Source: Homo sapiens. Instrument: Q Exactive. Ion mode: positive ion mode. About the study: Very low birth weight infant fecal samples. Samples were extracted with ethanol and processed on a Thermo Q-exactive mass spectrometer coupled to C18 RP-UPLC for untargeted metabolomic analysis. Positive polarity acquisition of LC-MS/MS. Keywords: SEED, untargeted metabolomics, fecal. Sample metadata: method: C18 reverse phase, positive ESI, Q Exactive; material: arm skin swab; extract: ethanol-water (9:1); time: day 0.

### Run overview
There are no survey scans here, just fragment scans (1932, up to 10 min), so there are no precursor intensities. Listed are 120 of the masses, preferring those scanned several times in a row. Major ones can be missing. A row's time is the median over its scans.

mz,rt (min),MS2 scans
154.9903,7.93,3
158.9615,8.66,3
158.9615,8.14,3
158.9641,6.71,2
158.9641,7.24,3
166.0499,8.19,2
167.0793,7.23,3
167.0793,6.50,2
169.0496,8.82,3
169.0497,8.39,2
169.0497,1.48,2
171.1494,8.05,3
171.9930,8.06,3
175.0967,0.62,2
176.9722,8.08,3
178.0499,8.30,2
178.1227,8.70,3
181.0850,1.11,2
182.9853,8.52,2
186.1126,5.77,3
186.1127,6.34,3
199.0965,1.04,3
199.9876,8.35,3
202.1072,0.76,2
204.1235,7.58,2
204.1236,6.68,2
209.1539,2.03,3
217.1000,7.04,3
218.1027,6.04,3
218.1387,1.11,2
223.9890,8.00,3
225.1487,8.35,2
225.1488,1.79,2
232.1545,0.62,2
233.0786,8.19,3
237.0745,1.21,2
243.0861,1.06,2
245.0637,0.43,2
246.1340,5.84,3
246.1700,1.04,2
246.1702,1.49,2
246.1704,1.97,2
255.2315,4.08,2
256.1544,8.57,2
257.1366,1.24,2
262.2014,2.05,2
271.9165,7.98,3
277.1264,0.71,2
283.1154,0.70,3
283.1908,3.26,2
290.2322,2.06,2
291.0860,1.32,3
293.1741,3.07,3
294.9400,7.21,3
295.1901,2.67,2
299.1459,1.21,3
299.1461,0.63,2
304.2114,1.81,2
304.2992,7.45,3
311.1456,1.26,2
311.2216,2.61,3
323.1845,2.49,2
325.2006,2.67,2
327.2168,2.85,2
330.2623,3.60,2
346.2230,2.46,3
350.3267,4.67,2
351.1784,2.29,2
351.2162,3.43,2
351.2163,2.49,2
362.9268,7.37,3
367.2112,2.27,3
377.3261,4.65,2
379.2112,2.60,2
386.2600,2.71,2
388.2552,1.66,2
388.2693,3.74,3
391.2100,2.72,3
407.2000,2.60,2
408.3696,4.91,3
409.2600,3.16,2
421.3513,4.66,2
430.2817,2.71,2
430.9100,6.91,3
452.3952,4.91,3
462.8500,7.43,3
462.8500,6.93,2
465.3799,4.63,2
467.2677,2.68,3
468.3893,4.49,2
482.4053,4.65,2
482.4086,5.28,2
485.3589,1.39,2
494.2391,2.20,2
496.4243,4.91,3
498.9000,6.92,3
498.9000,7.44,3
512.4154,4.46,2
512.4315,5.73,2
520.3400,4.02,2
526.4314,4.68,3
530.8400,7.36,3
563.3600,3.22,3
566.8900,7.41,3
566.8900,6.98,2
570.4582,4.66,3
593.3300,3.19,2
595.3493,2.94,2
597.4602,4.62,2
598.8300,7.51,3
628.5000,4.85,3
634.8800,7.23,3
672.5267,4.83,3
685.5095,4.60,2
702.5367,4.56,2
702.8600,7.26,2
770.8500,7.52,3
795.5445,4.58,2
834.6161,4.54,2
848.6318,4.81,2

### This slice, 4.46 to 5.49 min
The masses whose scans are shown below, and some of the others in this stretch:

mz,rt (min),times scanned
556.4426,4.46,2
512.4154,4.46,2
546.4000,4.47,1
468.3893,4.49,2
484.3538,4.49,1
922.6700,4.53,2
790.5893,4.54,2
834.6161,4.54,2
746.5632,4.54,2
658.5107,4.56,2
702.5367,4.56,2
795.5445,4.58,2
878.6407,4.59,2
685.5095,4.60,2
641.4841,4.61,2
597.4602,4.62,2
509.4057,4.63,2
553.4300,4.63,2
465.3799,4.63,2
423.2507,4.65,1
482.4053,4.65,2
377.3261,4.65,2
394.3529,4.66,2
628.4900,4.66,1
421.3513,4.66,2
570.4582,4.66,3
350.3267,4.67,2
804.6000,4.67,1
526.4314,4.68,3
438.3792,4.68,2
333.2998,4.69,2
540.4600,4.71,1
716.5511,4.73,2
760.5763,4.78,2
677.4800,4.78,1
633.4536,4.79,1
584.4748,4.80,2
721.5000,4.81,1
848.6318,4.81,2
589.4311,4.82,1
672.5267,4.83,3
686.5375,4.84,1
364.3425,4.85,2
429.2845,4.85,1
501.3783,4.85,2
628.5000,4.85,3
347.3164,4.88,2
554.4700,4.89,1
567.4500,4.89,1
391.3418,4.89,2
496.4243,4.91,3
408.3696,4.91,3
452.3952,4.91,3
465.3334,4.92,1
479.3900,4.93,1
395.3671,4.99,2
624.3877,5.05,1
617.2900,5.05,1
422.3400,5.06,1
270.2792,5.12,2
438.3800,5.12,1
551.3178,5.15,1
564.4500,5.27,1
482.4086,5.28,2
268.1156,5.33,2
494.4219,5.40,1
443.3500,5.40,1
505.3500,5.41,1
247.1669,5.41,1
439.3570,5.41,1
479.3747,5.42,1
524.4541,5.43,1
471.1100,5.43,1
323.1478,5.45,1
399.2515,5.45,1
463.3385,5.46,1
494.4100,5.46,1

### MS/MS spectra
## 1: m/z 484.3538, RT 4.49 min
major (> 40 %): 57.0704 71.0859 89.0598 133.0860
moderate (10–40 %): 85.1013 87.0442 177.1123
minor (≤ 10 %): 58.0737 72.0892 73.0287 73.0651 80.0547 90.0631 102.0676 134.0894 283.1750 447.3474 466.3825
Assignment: Fragments with one fitting formula: 89.0598 C4H9O2+, 87.0442 C4H7O2+, 85.1013 C6H13+, 73.0287 C3H5O2+, 71.0859 C5H11+, 57.0704 C4H9+. Commonly read as 89.0598 (polyethylene glycol unit), though other structures fit. No confident formula. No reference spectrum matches.

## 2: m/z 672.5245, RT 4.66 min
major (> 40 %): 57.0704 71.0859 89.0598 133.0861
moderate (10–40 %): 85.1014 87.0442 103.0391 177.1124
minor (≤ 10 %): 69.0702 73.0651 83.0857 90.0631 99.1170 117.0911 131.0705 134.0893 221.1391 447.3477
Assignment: [M+NH4]+ of C34H70O11; a weak lead is CCCCCCCCCCCCCCOCCOCCOCCOCCOCCOCCOCCOCCOCCOCCO or something close to it. Confidence 0.59. Likely class: Organooxygen compounds.
Annotated peaks: m/z 57.0704 C4H9+; m/z 69.0702 C5H9+; m/z 71.0859 C5H11+; m/z 73.0651 C4H9O+; m/z 83.0857 C6H11+; m/z 85.1014 C6H13+; m/z 87.0442 C4H7O2+; m/z 89.0598 C4H9O2+; m/z 103.0391 C4H7O3+; m/z 117.0911 C6H13O2+; m/z 131.0705 C6H11O3+; m/z 133.0861 C6H13O3+; m/z 177.1124 C8H17O4+

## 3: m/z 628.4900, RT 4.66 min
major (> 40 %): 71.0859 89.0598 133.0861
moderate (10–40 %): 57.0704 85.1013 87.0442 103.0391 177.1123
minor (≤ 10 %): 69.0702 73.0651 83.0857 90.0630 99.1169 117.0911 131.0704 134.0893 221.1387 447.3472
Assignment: Fragments with one fitting formula: 103.0391 C4H7O3+, 89.0598 C4H9O2+, 87.0442 C4H7O2+, 85.1013 C6H13+, 71.0859 C5H11+, 57.0704 C4H9+. Commonly read as 89.0598 (polyethylene glycol unit), though other structures fit. No confident formula. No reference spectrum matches.

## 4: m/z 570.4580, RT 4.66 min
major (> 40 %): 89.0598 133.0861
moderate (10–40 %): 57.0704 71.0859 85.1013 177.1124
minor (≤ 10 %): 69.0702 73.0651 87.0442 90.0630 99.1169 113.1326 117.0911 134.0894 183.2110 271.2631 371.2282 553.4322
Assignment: [M+NH4]+ of C29H60O9; a weak lead is CCCCCCCCCCCCCOCCOCCOCCOCCOCCOCCOCCOCCO or something close to it. Confidence 0.52. Likely class: Organooxygen compounds.
Annotated peaks: m/z 57.0704 C4H9+; m/z 71.0859 C5H11+; m/z 73.0651 C4H9O+; m/z 85.1013 C6H13+; m/z 87.0442 C4H7O2+; m/z 89.0598 C4H9O2+; m/z 99.1169 C7H15+; m/z 117.0911 C6H13O2+; m/z 133.0861 C6H13O3+; m/z 177.1124 C8H17O4+; m/z 371.2282 C16H35O9+
Chance of each structure for C29H60O9 [M+NH4]+: 41% CCCCCCCCCCCCCOCCOCCOCCOCCOCCOCCOCCOCCO; 10% CC(C)CCCCCCCCCCOCCOCCOCCOCCOCCOCCOCCOCCO; 49% none of these

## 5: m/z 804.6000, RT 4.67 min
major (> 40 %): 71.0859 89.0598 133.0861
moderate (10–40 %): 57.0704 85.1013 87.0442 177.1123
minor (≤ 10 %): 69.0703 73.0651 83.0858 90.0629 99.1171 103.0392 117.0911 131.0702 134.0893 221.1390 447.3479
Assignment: [M+NH4]+ of C40H82O14; a weak lead is CCCCCCCCCCCCCCOCCOCCOCCOCCOCCOCCOCCOCCOCCOCCOCCOCCOCCO or something close to it. Confidence 0.52. Likely class: Organooxygen compounds.
Annotated peaks: m/z 57.0704 C4H9+; m/z 69.0703 C5H9+; m/z 71.0859 C5H11+; m/z 73.0651 C4H9O+; m/z 83.0858 C6H11+; m/z 85.1013 C6H13+; m/z 87.0442 C4H7O2+; m/z 89.0598 C4H9O2+; m/z 103.0392 C4H7O3+; m/z 117.0911 C6H13O2+; m/z 131.0702 C6H11O3+; m/z 133.0861 C6H13O3+; m/z 177.1123 C8H17O4+

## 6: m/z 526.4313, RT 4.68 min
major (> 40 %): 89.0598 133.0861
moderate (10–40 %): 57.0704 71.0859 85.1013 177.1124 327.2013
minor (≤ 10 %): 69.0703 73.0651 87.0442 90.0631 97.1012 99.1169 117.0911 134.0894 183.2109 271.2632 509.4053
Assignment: [M+NH4]+ of C27H56O8; a weak lead is CCCCCCCCCCCCCOCCOCCOCCOCCOCCOCCOCCO or something close to it. Confidence 0.69. Likely class: Organooxygen compounds.
Annotated peaks: m/z 57.0704 C4H9+; m/z 71.0859 C5H11+; m/z 73.0651 C4H9O+; m/z 85.1013 C6H13+; m/z 99.1169 C7H15+; m/z 117.0911 C6H13O2+; m/z 327.2013 C14H31O8+; m/z 509.4053 C27H57O8+ (NH3 lost)

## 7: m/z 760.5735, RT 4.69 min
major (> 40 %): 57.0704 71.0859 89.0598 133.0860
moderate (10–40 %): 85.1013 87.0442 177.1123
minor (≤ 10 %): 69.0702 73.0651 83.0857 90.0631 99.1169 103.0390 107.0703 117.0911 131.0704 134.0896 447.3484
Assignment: Ion C38H82NO13+, likely [M+NH4]+ of C38H78O13; structure open. Confidence 0.79.
Annotated peaks: m/z 57.0704 C4H9+; m/z 69.0702 C5H9+; m/z 71.0859 C5H11+; m/z 73.0651 C4H9O+; m/z 83.0857 C6H11+; m/z 85.1013 C6H13+; m/z 87.0442 C4H7O2+; m/z 89.0598 C4H9O2+; m/z 99.1169 C7H15+; m/z 103.0390 C4H7O3+; m/z 117.0911 C6H13O2+; m/z 131.0704 C6H11O3+; m/z 133.0860 C6H13O3+; m/z 177.1123 C8H17O4+

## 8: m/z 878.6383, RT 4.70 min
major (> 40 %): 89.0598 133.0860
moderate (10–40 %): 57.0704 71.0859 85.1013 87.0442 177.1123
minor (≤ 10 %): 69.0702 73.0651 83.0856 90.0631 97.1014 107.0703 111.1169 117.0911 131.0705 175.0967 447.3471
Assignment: [M+NH4]+ of C43H88O16; a weak lead is CCCCCCCCCCCCCOCCOCCOCCOCCOCCOCCOCCOCCOCCOCCOCCOCCOCCOCCOCCO or something close to it. Confidence 0.51.
Annotated peaks: m/z 57.0704 C4H9+; m/z 71.0859 C5H11+; m/z 73.0651 C4H9O+; m/z 85.1013 C6H13+; m/z 87.0442 C4H7O2+; m/z 89.0598 C4H9O2+; m/z 117.0911 C6H13O2+; m/z 133.0860 C6H13O3+; m/z 177.1123 C8H17O4+; m/z 447.3471 C28H47O4+
Chance of each structure for C43H88O16 [M+NH4]+: 28% CCCCCCCCCCCCCOCCOCCOCCOCCOCCOCCOCCOCCOCCOCCOCCOCCOCCOCCOCCO; 7% CC(C)CCCCCCCCCCOCCOCCOCCOCCOCCOCCOCCOCCOCCOCCOCCOCCOCCOCCOCCO; 65% none of these

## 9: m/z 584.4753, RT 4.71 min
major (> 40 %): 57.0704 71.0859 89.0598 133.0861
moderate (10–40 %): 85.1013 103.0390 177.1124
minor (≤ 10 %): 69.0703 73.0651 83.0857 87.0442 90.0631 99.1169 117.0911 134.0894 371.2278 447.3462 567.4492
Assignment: [M+NH4]+ of C30H62O9; a weak lead is CCCCCCCCCCCCCCOCCOCCOCCOCCOCCOCCOCCOCCO or something close to it. Confidence 0.51. Likely class: Organooxygen compounds.
Annotated peaks: m/z 57.0704 C4H9+; m/z 69.0703 C5H9+; m/z 71.0859 C5H11+; m/z 73.0651 C4H9O+; m/z 83.0857 C6H11+; m/z 85.1013 C6H13+; m/z 87.0442 C4H7O2+; m/z 89.0598 C4H9O2+; m/z 99.1169 C7H15+; m/z 103.0390 C4H7O3+; m/z 117.0911 C6H13O2+; m/z 133.0861 C6H13O3+; m/z 177.1124 C8H17O4+; m/z 371.2278 C16H35O9+

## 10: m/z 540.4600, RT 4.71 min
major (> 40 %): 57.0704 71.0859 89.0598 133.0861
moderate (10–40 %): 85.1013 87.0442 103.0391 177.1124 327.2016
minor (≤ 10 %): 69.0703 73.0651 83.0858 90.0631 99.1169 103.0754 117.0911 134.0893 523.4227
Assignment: Fragments with one fitting formula: 103.0391 C4H7O3+, 89.0598 C4H9O2+, 87.0442 C4H7O2+, 85.1013 C6H13+, 71.0859 C5H11+, 57.0704 C4H9+. Commonly read as 89.0598 (polyethylene glycol unit), though other structures fit. No confident formula. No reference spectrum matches.

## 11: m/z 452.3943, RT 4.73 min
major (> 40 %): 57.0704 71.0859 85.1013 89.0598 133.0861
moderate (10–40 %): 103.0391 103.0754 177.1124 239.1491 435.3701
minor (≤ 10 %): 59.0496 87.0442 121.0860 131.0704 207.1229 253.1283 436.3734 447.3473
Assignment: Ion C24H54NO6+, likely [M+NH4]+ of C24H50O6; structure open. A better scan would help confirm this. Confidence 0.87.
Annotated peaks: m/z 57.0704 C4H9+; m/z 59.0496 C3H7O+; m/z 71.0859 C5H11+; m/z 85.1013 C6H13+; m/z 87.0442 C4H7O2+; m/z 103.0391 C4H7O3+; m/z 103.0754 C5H11O2+; m/z 121.0860 C5H13O3+; m/z 131.0704 C6H11O3+; m/z 207.1229 C9H19O5+; m/z 239.1491 C10H23O6+; m/z 435.3701 C24H51O6+ (NH3 lost)
Chance of each structure for C24H50O6 [M+NH4]+: 45% CCCCCCCCCCCCCCOCCOCCOCCOCCOCCO; 55% none of these

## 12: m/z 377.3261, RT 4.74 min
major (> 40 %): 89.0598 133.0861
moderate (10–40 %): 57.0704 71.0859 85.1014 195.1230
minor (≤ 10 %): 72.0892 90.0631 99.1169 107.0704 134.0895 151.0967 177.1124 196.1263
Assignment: [M+H]+ of C21H44O5; a weak lead is 2-[2-[2-(2-tridecoxyethoxy)ethoxy]ethoxy]ethanol, CCCCCCCCCCCCCOCCOCCOCCOCCO or something close to it. Confidence 0.58. Likely class: Organooxygen compounds.
Annotated peaks: m/z 57.0704 C4H9+; m/z 71.0859 C5H11+; m/z 85.1014 C6H13+; m/z 107.0704 C4H11O3+; m/z 151.0967 C6H15O4+; m/z 195.1230 C8H19O5+

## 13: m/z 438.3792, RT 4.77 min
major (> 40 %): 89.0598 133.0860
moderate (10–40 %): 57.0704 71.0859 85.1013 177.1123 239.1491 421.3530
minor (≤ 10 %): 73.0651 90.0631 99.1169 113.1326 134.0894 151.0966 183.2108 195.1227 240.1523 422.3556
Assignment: Ion C23H52NO6+, likely [M+NH4]+ of C23H48O6; structure open. Confidence 0.90.
Annotated peaks: m/z 57.0704 C4H9+; m/z 71.0859 C5H11+; m/z 85.1013 C6H13+; m/z 151.0966 C6H15O4+; m/z 239.1491 C10H23O6+; m/z 421.3530 C23H49O6+ (NH3 lost)

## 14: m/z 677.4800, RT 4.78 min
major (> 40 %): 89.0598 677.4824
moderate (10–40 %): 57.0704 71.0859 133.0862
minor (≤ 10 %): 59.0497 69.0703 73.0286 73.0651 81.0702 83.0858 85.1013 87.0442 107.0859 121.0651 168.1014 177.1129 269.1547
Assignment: Appears at about the same time as scan 2, and the two masses fit one molecule, C34H70O11, as [M+NH4]+ there and [M+Na]+ here. So this ion is probably C34H70NaO11+.
Annotated peaks: m/z 57.0704 C4H9+; m/z 59.0497 C3H7O+; m/z 69.0703 C5H9+; m/z 71.0859 C5H11+; m/z 73.0286 C3H5O2+; m/z 73.0651 C4H9O+; m/z 81.0702 C6H9+; m/z 83.0858 C6H11+; m/z 85.1013 C6H13+; m/z 87.0442 C4H7O2+; m/z 89.0598 C4H9O2+; m/z 107.0859 C8H11+; m/z 121.0651 C8H9O+; m/z 133.0862 C6H13O3+; m/z 177.1129 C8H17O4+; m/z 269.1547 C18H21O2+; m/z 677.4824 C34H70NaO11+ (precursor)

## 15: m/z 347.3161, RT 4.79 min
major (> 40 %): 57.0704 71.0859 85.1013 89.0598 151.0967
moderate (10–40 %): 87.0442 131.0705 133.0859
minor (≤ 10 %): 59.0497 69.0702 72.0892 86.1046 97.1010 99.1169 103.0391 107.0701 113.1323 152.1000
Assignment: [M+H]+ of C20H42O4; a weak lead is 2-[2-(2-tetradecoxyethoxy)ethoxy]ethanol, CCCCCCCCCCCCCCOCCOCCOCCO or something close to it. Confidence 0.69. Likely class: Organooxygen compounds.
Annotated peaks: m/z 57.0704 C4H9+; m/z 69.0702 C5H9+; m/z 71.0859 C5H11+; m/z 85.1013 C6H13+; m/z 87.0442 C4H7O2+; m/z 99.1169 C7H15+; m/z 107.0701 C4H11O3+; m/z 131.0705 C6H11O3+; m/z 151.0967 C6H15O4+

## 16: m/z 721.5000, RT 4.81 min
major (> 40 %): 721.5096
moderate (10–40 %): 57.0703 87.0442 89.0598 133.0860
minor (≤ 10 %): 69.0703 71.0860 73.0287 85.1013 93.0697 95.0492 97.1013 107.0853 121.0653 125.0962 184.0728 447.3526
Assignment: Fragments with one fitting formula: 121.0653 C8H9O+, 107.0853 C8H11+, 97.1013 C7H13+, 93.0697 C7H9+, 89.0598 C4H9O2+, 87.0442 C4H7O2+, 85.1013 C6H13+, 73.0287 C3H5O2+, 71.0860 C5H11+, 69.0703 C5H9+, 57.0703 C4H9+. Commonly read as 89.0598 (polyethylene glycol unit), though other structures fit. Ranked ion formulas (unconfirmed): C38H74O10P+ 0.37; C40H69N2O9+ 0.25. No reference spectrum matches.

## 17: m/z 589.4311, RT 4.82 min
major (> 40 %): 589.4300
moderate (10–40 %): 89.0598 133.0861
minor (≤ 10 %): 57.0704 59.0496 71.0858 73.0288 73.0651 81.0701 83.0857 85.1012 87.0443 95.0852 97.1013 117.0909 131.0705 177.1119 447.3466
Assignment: Elutes with scan 9, and the two masses fit one molecule, C30H62O9, as [M+NH4]+ there and [M+Na]+ here. So this ion is probably C30H62NaO9+.
Annotated peaks: m/z 57.0704 C4H9+; m/z 71.0858 C5H11+; m/z 73.0288 C3H5O2+; m/z 73.0651 C4H9O+; m/z 81.0701 C6H9+; m/z 83.0857 C6H11+; m/z 85.1012 C6H13+; m/z 87.0443 C4H7O2+; m/z 89.0598 C4H9O2+; m/z 95.0852 C7H11+; m/z 97.1013 C7H13+; m/z 131.0705 C6H11O3+; m/z 133.0861 C6H13O3+; m/z 177.1119 C8H17O4+; m/z 447.3466 C28H47O4+; m/z 589.4300 C30H62NaO9+ (precursor)

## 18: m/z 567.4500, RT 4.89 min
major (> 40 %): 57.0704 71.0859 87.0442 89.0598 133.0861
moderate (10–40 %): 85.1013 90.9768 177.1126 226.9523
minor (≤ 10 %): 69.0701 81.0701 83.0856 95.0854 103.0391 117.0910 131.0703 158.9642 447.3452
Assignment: Ion C30H63O9+, likely [M+H]+ of C30H62O9; structure open. Confidence 0.95. Likely class: Organooxygen compounds.
Annotated peaks: m/z 57.0704 C4H9+; m/z 69.0701 C5H9+; m/z 71.0859 C5H11+; m/z 81.0701 C6H9+; m/z 83.0856 C6H11+; m/z 85.1013 C6H13+; m/z 87.0442 C4H7O2+; m/z 89.0598 C4H9O2+; m/z 95.0854 C7H11+; m/z 103.0391 C4H7O3+; m/z 117.0910 C6H13O2+; m/z 131.0703 C6H11O3+; m/z 133.0861 C6H13O3+; m/z 177.1126 C8H17O4+
Chance of each structure for C30H62O9 [M+H]+: 51% CCCCCCCCCCCCCCOCCOCCOCCOCCOCCOCCOCCOCCO; 49% none of these

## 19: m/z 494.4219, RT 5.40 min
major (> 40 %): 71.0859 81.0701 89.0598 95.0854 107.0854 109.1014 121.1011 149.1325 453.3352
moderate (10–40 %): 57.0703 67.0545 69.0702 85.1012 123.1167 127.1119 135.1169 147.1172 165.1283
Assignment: Tentative composition C30H56NO4+. Confidence 0.64.
Annotated peaks: m/z 57.0703 C4H9+; m/z 67.0545 C5H7+; m/z 69.0702 C5H9+; m/z 71.0859 C5H11+; m/z 81.0701 C6H9+; m/z 85.1012 C6H13+; m/z 95.0854 C7H11+; m/z 107.0854 C8H11+; m/z 109.1014 C8H13+; m/z 121.1011 C9H13+; m/z 123.1167 C9H15+; m/z 127.1119 C8H15O+; m/z 135.1169 C10H15+; m/z 147.1172 C11H15+; m/z 149.1325 C11H17+; m/z 165.1283 C11H17O+
Chance of each structure for C30H52O4 [M+NH4]+: 7% CC(C)=CCCC(C)=CCCC(C)=CCCC(O)C1(C)CCC(C2(C)CCC(C(C)(C)O)O2)O1; 7% CC(C)=CCCC(C)=CCCC(C)(O)C1CCC(C2(C)CCC(C(C)(O)CCC=C(C)C)O2)O1; 86% none of these

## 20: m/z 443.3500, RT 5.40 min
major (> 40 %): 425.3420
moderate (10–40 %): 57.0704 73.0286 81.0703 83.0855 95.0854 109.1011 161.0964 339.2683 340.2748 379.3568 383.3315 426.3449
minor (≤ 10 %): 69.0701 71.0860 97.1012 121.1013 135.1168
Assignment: Ion C29H47O3+, likely [M+H]+ of C29H46O3; structure open. Confidence 0.80.
Annotated peaks: m/z 57.0704 C4H9+; m/z 69.0701 C5H9+; m/z 71.0860 C5H11+; m/z 73.0286 C3H5O2+; m/z 81.0703 C6H9+; m/z 83.0855 C6H11+; m/z 95.0854 C7H11+; m/z 97.1012 C7H13+; m/z 109.1011 C8H13+; m/z 121.1013 C9H13+; m/z 135.1168 C10H15+; m/z 161.0964 C11H13O+; m/z 339.2683 C24H35O+; m/z 340.2748 C24H36O+•; m/z 383.3315 C27H43O+ (C2H4O2 lost); m/z 425.3420 C29H45O2+ (H2O lost)
Chance of each structure for C29H46O3 [M+H]+: 24% 7-Oxocholesteryl acetate, CC(=O)OC1CCC2(C)C(=CC(=O)C3C2CCC2(C)C(C(C)CCCC(C)C)CCC32)C1; 4% CC(=O)C1(O)CCC2(C)C(=CC(=O)C3C2CCC2(C)C(C(C)CCCC(C)C)CCC32)C1; 72% none of these

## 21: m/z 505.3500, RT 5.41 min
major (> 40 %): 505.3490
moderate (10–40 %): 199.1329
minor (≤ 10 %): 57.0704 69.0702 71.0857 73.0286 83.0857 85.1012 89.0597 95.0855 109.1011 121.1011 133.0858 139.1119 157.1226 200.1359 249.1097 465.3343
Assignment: Fragments with one fitting formula: 95.0855 C7H11+, 89.0597 C4H9O2+, 85.1012 C6H13+, 83.0857 C6H11+, 73.0286 C3H5O2+, 71.0857 C5H11+, 57.0704 C4H9+. Commonly read as 89.0597 (polyethylene glycol unit), though other structures fit. No confident formula. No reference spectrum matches.

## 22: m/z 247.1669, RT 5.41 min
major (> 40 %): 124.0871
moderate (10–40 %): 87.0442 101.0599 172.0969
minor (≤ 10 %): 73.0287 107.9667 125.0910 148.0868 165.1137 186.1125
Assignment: Tentative composition C12H19N6+. Another ion of the same compound would help confirm this. Confidence 0.53.
Annotated peaks: m/z 124.0871 C6H10N3+

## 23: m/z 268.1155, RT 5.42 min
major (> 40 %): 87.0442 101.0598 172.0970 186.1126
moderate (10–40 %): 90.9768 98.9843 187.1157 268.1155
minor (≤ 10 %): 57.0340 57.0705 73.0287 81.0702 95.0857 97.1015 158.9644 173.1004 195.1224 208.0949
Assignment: Ion C11H19NNaO5+, likely [M+Na]+ of C11H19NO5; structure open. Confidence 0.81. Likely class: Carboxylic acids and derivatives. Another ion of the same compound would help confirm this.
Annotated peaks: m/z 73.0287 C3H5O2+; m/z 81.0702 C6H9+; m/z 87.0442 C4H7O2+; m/z 95.0857 C7H11+; m/z 97.1015 C7H13+; m/z 101.0598 C5H9O2+; m/z 172.0970 C8H14NO3+ (C3H5NaO2 lost); m/z 186.1126 C9H16NO3+ (C2H3NaO2 lost); m/z 208.0949 C9H15NNaO3+ (C2H4O2 lost); m/z 268.1155 C11H19NNaO5+ (precursor)

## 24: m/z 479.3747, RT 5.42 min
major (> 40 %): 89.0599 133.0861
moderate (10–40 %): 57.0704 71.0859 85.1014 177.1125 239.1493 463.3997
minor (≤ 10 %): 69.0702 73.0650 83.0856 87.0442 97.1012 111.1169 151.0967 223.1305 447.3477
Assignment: Tentative composition C27H52NaO5+. Confidence 0.78.
Annotated peaks: m/z 57.0704 C4H9+; m/z 71.0859 C5H11+; m/z 73.0650 C4H9O+; m/z 83.0856 C6H11+; m/z 85.1014 C6H13+; m/z 87.0442 C4H7O2+; m/z 97.1012 C7H13+; m/z 223.1305 C11H20NaO3+

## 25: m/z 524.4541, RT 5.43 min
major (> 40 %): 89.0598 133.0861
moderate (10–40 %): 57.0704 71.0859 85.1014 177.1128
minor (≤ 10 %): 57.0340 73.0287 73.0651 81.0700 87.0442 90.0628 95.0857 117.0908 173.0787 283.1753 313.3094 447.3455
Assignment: [M+NH4]+ of C28H58O7; a weak lead is CCCCCCCCCCCCCCCCOCCOCCOCCOCCOCCOCCO or something close to it. Confidence 0.64. Likely class: Organooxygen compounds.
Annotated peaks: m/z 57.0340 C3H5O+; m/z 57.0704 C4H9+; m/z 71.0859 C5H11+; m/z 73.0651 C4H9O+; m/z 81.0700 C6H9+; m/z 85.1014 C6H13+; m/z 87.0442 C4H7O2+; m/z 117.0908 C6H13O2+; m/z 283.1753 C12H27O7+

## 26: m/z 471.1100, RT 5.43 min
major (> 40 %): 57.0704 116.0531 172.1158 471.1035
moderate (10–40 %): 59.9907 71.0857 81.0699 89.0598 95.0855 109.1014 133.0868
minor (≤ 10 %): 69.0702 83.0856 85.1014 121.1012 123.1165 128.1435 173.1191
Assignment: Fragments with one fitting formula: 133.0868 C6H13O3+, 128.1435 C8H18N+, 123.1165 C9H15+, 121.1012 C9H13+, 109.1014 C8H13+, 95.0855 C7H11+, 89.0598 C4H9O2+, 85.1014 C6H13+, 83.0856 C6H11+, 81.0699 C6H9+, 71.0857 C5H11+, 69.0702 C5H9+, 57.0704 C4H9+. Commonly read as 89.0598 (polyethylene glycol unit), though other structures fit. Ranked ion formulas (unconfirmed): C16H27N2O10S2+ 0.12. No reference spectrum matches.

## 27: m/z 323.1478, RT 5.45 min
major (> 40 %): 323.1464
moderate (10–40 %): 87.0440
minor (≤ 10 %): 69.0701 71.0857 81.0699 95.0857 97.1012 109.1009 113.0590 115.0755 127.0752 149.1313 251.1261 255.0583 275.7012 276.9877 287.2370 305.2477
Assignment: Tentative composition C15H24NaO6+. A better scan would help confirm this. Confidence 0.75.
Annotated peaks: m/z 69.0701 C5H9+; m/z 71.0857 C5H11+; m/z 81.0699 C6H9+; m/z 87.0440 C4H7O2+; m/z 95.0857 C7H11+; m/z 97.1012 C7H13+; m/z 109.1009 C8H13+; m/z 113.0590 C6H9O2+; m/z 115.0755 C6H11O2+; m/z 127.0752 C7H11O2+; m/z 251.1261 C12H20NaO4+ (C3H4O2 lost); m/z 323.1464 C15H24NaO6+ (precursor)

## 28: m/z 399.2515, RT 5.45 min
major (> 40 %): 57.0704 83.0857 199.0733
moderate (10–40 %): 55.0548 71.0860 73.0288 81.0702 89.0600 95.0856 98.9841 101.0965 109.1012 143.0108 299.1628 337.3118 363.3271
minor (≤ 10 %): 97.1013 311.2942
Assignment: Likely Tri(butoxyethyl)phosphate, CCCCOCCOP(=O)(OCCOCCCC)OCCOCCCC (C18H39O7P, [M+H]+). Confidence 0.85.
Annotated peaks: m/z 55.0548 C4H7+; m/z 57.0704 C4H9+ (*CCCC); m/z 71.0860 C5H11+; m/z 73.0288 C3H5O2+; m/z 81.0702 C6H9+; m/z 83.0857 C6H11+; m/z 89.0600 C4H9O2+; m/z 95.0856 C7H11+; m/z 97.1013 C7H13+; m/z 98.9841 H4O4P+; m/z 101.0965 C6H13O+ (*CCOCCCC); m/z 109.1012 C8H13+; m/z 143.0108 C2H8O5P+; m/z 199.0733 C6H16O5P+; m/z 299.1628 C12H28O6P+ (*OP(=O)(OCCOCCCC)OCCOCCCC)
Chance of each structure for C18H39O7P [M+H]+: 85% Tri(butoxyethyl)phosphate, CCCCOCCOP(=O)(OCCOCCCC)OCCOCCCC; 15% none of these

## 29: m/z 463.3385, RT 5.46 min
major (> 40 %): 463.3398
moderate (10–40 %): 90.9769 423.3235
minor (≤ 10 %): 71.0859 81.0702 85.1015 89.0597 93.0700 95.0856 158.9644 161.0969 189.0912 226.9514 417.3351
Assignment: Neutral losses: CH2O2 to 417.3351. Fragments with one fitting formula: 95.0856 C7H11+, 93.0700 C7H9+, 89.0597 C4H9O2+, 85.1015 C6H13+, 81.0702 C6H9+, 71.0859 C5H11+. Commonly read as 89.0597 (polyethylene glycol unit), though other structures fit. No confident formula. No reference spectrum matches.

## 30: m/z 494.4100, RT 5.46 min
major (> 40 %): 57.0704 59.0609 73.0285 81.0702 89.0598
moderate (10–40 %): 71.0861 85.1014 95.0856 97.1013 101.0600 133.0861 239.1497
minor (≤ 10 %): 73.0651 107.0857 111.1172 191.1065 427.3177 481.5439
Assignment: Fragments with one fitting formula: 111.1172 C8H15+, 107.0857 C8H11+, 97.1013 C7H13+, 95.0856 C7H11+, 89.0598 C4H9O2+, 85.1014 C6H13+, 81.0702 C6H9+, 73.0285 C3H5O2+, 71.0861 C5H11+, 59.0609 C2H7N2+, 57.0704 C4H9+. Commonly read as 89.0598 (polyethylene glycol unit), though other structures fit. No confident formula. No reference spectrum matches.

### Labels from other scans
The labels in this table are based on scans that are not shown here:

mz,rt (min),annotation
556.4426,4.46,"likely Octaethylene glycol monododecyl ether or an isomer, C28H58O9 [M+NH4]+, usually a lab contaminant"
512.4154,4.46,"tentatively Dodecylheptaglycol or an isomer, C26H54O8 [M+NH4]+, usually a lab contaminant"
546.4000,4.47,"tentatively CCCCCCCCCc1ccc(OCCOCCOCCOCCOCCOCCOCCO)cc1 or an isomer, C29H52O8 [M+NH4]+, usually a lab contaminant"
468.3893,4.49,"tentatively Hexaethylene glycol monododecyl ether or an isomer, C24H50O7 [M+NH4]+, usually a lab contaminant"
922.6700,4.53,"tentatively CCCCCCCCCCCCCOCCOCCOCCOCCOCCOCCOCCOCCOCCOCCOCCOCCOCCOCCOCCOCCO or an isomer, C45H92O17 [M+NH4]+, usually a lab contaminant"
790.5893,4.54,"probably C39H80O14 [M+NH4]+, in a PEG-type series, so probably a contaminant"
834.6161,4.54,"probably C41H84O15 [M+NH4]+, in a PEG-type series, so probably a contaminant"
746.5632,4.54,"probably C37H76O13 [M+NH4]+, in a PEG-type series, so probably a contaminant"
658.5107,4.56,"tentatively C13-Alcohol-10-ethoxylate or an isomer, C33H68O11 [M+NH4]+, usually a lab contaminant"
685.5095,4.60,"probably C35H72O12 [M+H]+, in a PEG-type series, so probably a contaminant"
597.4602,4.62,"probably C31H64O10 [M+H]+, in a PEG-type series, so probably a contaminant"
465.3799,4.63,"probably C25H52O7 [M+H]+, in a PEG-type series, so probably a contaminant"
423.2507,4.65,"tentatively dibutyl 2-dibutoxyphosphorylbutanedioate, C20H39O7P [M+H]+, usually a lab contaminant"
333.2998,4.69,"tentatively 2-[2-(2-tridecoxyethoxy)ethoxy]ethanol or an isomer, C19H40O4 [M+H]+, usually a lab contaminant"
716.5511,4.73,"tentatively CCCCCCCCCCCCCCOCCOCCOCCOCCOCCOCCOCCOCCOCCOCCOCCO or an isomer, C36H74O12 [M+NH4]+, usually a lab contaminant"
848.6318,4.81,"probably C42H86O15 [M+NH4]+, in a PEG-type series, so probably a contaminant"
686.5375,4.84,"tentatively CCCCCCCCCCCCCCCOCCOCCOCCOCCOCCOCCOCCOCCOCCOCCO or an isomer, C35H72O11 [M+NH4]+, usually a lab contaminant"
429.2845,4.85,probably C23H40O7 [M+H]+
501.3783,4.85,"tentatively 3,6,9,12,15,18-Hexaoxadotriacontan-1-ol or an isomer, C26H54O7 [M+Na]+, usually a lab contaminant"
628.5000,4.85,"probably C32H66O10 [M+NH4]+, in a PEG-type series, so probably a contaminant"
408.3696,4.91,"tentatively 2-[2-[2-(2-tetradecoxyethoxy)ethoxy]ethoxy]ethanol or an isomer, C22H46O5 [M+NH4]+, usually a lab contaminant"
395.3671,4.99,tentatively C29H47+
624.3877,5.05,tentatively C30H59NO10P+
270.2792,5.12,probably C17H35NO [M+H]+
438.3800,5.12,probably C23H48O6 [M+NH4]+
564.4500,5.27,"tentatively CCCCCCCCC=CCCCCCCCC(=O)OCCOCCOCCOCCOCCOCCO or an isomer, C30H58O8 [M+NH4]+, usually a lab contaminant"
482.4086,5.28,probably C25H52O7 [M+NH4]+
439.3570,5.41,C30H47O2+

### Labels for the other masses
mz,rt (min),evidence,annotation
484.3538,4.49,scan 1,unlabelled
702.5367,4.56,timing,"probably [M+NH4]+ of the molecule that gives 685.5095 (C35H72O12), in a PEG-type series, so probably a contaminant"
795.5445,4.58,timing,"probably [M+Na]+ of the molecule that gives 790.5893 (C39H80O14), in a PEG-type series, so probably a contaminant"
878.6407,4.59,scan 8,"tentatively CCCCCCCCCCCCCOCCOCCOCCOCCOCCOCCOCCOCCOCCOCCOCCOCCOCCOCCOCCO or an isomer, C43H88O16 [M+NH4]+, usually a lab contaminant"
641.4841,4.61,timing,"probably [M+H]+ of the molecule that gives 658.5107 (tentatively C13-Alcohol-10-ethoxylate or an isomer), usually a lab contaminant"
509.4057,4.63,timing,"probably [M+H]+ of the molecule that gives 526.4314 (tentatively CCCCCCCCCCCCCOCCOCCOCCOCCOCCOCCOCCO or an isomer), usually a lab contaminant"
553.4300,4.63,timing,"probably [M+H]+ of the molecule that gives 570.4582 (tentatively CCCCCCCCCCCCCOCCOCCOCCOCCOCCOCCOCCOCCO or an isomer), usually a lab contaminant"
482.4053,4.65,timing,"probably [M+NH4]+ of the molecule that gives 465.3799 (C25H52O7), in a PEG-type series, so probably a contaminant"
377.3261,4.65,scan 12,"tentatively 2-[2-[2-(2-tridecoxyethoxy)ethoxy]ethoxy]ethanol or an isomer, C21H44O5 [M+H]+, usually a lab contaminant"
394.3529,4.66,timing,"probably [M+NH4]+ of the molecule that gives 377.3261 (C21H44O5), usually a lab contaminant"
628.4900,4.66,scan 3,unlabelled
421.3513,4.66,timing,"probably [M+H]+ of the molecule that gives 438.3792 (C23H48O6), in a PEG-type series, so probably a contaminant"
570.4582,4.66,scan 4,"tentatively CCCCCCCCCCCCCOCCOCCOCCOCCOCCOCCOCCOCCO or an isomer, C29H60O9 [M+NH4]+, usually a lab contaminant"
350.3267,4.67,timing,"probably [M+NH4]+ of the molecule that gives 333.2998 (tentatively 2-[2-(2-tridecoxyethoxy)ethoxy]ethanol or an isomer), usually a lab contaminant"
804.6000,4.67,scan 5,"tentatively CCCCCCCCCCCCCCOCCOCCOCCOCCOCCOCCOCCOCCOCCOCCOCCOCCOCCO or an isomer, C40H82O14 [M+NH4]+, usually a lab contaminant"
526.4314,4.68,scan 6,"tentatively CCCCCCCCCCCCCOCCOCCOCCOCCOCCOCCOCCO or an isomer, C27H56O8 [M+NH4]+, usually a lab contaminant"
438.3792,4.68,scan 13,"probably C23H48O6 [M+NH4]+, in a PEG-type series, so probably a contaminant"
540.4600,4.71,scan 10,unlabelled
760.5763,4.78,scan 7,"probably C38H78O13 [M+NH4]+, in a PEG-type series, so probably a contaminant"
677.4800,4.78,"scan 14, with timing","probably [M+Na]+ of the molecule that gives 672.5267 (C34H70O11), usually a lab contaminant"
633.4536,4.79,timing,"probably [M+Na]+ of the molecule that gives 628.5000 (C32H66O10), in a PEG-type series, so probably a contaminant"
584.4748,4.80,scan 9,"tentatively CCCCCCCCCCCCCCOCCOCCOCCOCCOCCOCCOCCOCCO or an isomer, C30H62O9 [M+NH4]+, usually a lab contaminant"
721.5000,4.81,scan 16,unlabelled
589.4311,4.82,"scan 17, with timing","probably [M+Na]+ of the molecule that gives 584.4748 (tentatively CCCCCCCCCCCCCCOCCOCCOCCOCCOCCOCCOCCOCCO or an isomer), usually a lab contaminant"
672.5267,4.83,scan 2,"tentatively CCCCCCCCCCCCCCOCCOCCOCCOCCOCCOCCOCCOCCOCCOCCO or an isomer, C34H70O11 [M+NH4]+, usually a lab contaminant"
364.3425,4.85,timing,"probably [M+NH4]+ of the molecule that gives 347.3164 (tentatively 2-[2-(2-tetradecoxyethoxy)ethoxy]ethanol or an isomer), usually a lab contaminant"
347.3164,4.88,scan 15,"tentatively 2-[2-(2-tetradecoxyethoxy)ethoxy]ethanol or an isomer, C20H42O4 [M+H]+, usually a lab contaminant"
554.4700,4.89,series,"likely an ethoxylated polymer, in a series 44.026 Da apart in neutral mass"
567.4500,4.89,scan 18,probably C30H62O9 [M+H]+
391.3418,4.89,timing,"probably [M+H]+ of the molecule that gives 408.3696 (C22H46O5), usually a lab contaminant"
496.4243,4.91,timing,"probably [M+NH4]+ of the molecule that gives 501.3783 (tentatively 3,6,9,12,15,18-Hexaoxadotriacontan-1-ol or an isomer), usually a lab contaminant"
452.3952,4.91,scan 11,"probably C24H50O6 [M+NH4]+, in a PEG-type series, so probably a contaminant"
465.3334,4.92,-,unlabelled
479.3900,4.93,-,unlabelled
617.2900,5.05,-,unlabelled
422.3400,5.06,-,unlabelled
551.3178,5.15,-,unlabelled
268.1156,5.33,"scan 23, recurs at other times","probably C11H19NO5 [M+Na]+ (perhaps background, or a peak's tail)"
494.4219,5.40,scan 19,tentatively C30H56NO4+
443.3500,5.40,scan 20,probably C29H46O3 [M+H]+
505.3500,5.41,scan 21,unlabelled
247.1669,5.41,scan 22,tentatively C12H19N6+
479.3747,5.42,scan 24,tentatively C27H52NaO5+
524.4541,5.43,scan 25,"tentatively CCCCCCCCCCCCCCCCOCCOCCOCCOCCOCCOCCO or an isomer, C28H58O7 [M+NH4]+, usually a lab contaminant"
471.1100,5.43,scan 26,unlabelled
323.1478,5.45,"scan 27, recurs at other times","tentatively C15H24NaO6+ (perhaps background, or a peak's tail)"
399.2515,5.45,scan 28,"likely Tri(butoxyethyl)phosphate, C18H39O7P [M+H]+, usually a lab contaminant"
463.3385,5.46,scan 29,unlabelled
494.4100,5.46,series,"likely an ethoxylated polymer, in a series 44.026 Da apart in neutral mass"

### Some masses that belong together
- At 4.54 min, 2 masses probably come from one molecule, C39H80O14, in a PEG-type series, so probably a contaminant: 790.5893 [M+NH4]+ and 795.5445 [M+Na]+.
- At 4.56 min, 2 masses probably come from one molecule, tentatively C13-Alcohol-10-ethoxylate or an isomer (C33H68O11), usually a lab contaminant: 658.5107 [M+NH4]+ and 641.4841 [M+H]+.
- At 4.60 min, 2 masses probably come from one molecule, C35H72O12, in a PEG-type series, so probably a contaminant: 685.5095 [M+H]+ and 702.5367 [M+NH4]+.
- At 4.63 min, 2 masses probably come from one molecule, C25H52O7, in a PEG-type series, so probably a contaminant: 465.3799 [M+H]+ and 482.4053 [M+NH4]+.
- At 4.65 min, 2 masses probably come from one molecule, tentatively 2-[2-[2-(2-tridecoxyethoxy)ethoxy]ethoxy]ethanol or an isomer (C21H44O5), usually a lab contaminant: 377.3261 [M+H]+ and 394.3529 [M+NH4]+.
- At 4.66 min, 2 masses probably come from one molecule, tentatively CCCCCCCCCCCCCOCCOCCOCCOCCOCCOCCOCCOCCO or an isomer (C29H60O9), usually a lab contaminant: 570.4582 [M+NH4]+ and 553.4300 [M+H]+.
- At 4.68 min, 2 masses probably come from one molecule, tentatively CCCCCCCCCCCCCOCCOCCOCCOCCOCCOCCOCCO or an isomer (C27H56O8), usually a lab contaminant: 526.4314 [M+NH4]+ and 509.4057 [M+H]+.
- At 4.68 min, 2 masses probably come from one molecule, C23H48O6, in a PEG-type series, so probably a contaminant: 438.3792 [M+NH4]+ and 421.3513 [M+H]+.
- At 4.69 min, 2 masses probably come from one molecule, tentatively 2-[2-(2-tridecoxyethoxy)ethoxy]ethanol or an isomer (C19H40O4), usually a lab contaminant: 333.2998 [M+H]+ and 350.3267 [M+NH4]+.
- At 4.80 min, 2 masses probably come from one molecule, tentatively CCCCCCCCCCCCCCOCCOCCOCCOCCOCCOCCOCCOCCO or an isomer (C30H62O9), usually a lab contaminant: 584.4748 [M+NH4]+ and 589.4311 [M+Na]+.
- At 4.83 min, 2 masses probably come from one molecule, tentatively CCCCCCCCCCCCCCOCCOCCOCCOCCOCCOCCOCCOCCOCCOCCO or an isomer (C34H70O11), usually a lab contaminant: 672.5267 [M+NH4]+ and 677.4800 [M+Na]+.
- At 4.85 min, 2 masses probably come from one molecule, tentatively 3,6,9,12,15,18-Hexaoxadotriacontan-1-ol or an isomer (C26H54O7), usually a lab contaminant: 501.3783 [M+Na]+ and 496.4243 [M+NH4]+.
- At 4.85 min, 2 masses probably come from one molecule, C32H66O10, in a PEG-type series, so probably a contaminant: 628.5000 [M+NH4]+ and 633.4536 [M+Na]+.
- At 4.88 min, 2 masses probably come from one molecule, tentatively 2-[2-(2-tetradecoxyethoxy)ethoxy]ethanol or an isomer (C20H42O4), usually a lab contaminant: 347.3164 [M+H]+ and 364.3425 [M+NH4]+.
- At 4.91 min, 2 masses probably come from one molecule, tentatively 2-[2-[2-(2-tetradecoxyethoxy)ethoxy]ethoxy]ethanol or an isomer (C22H46O5), usually a lab contaminant: 408.3696 [M+NH4]+ and 391.3418 [M+H]+.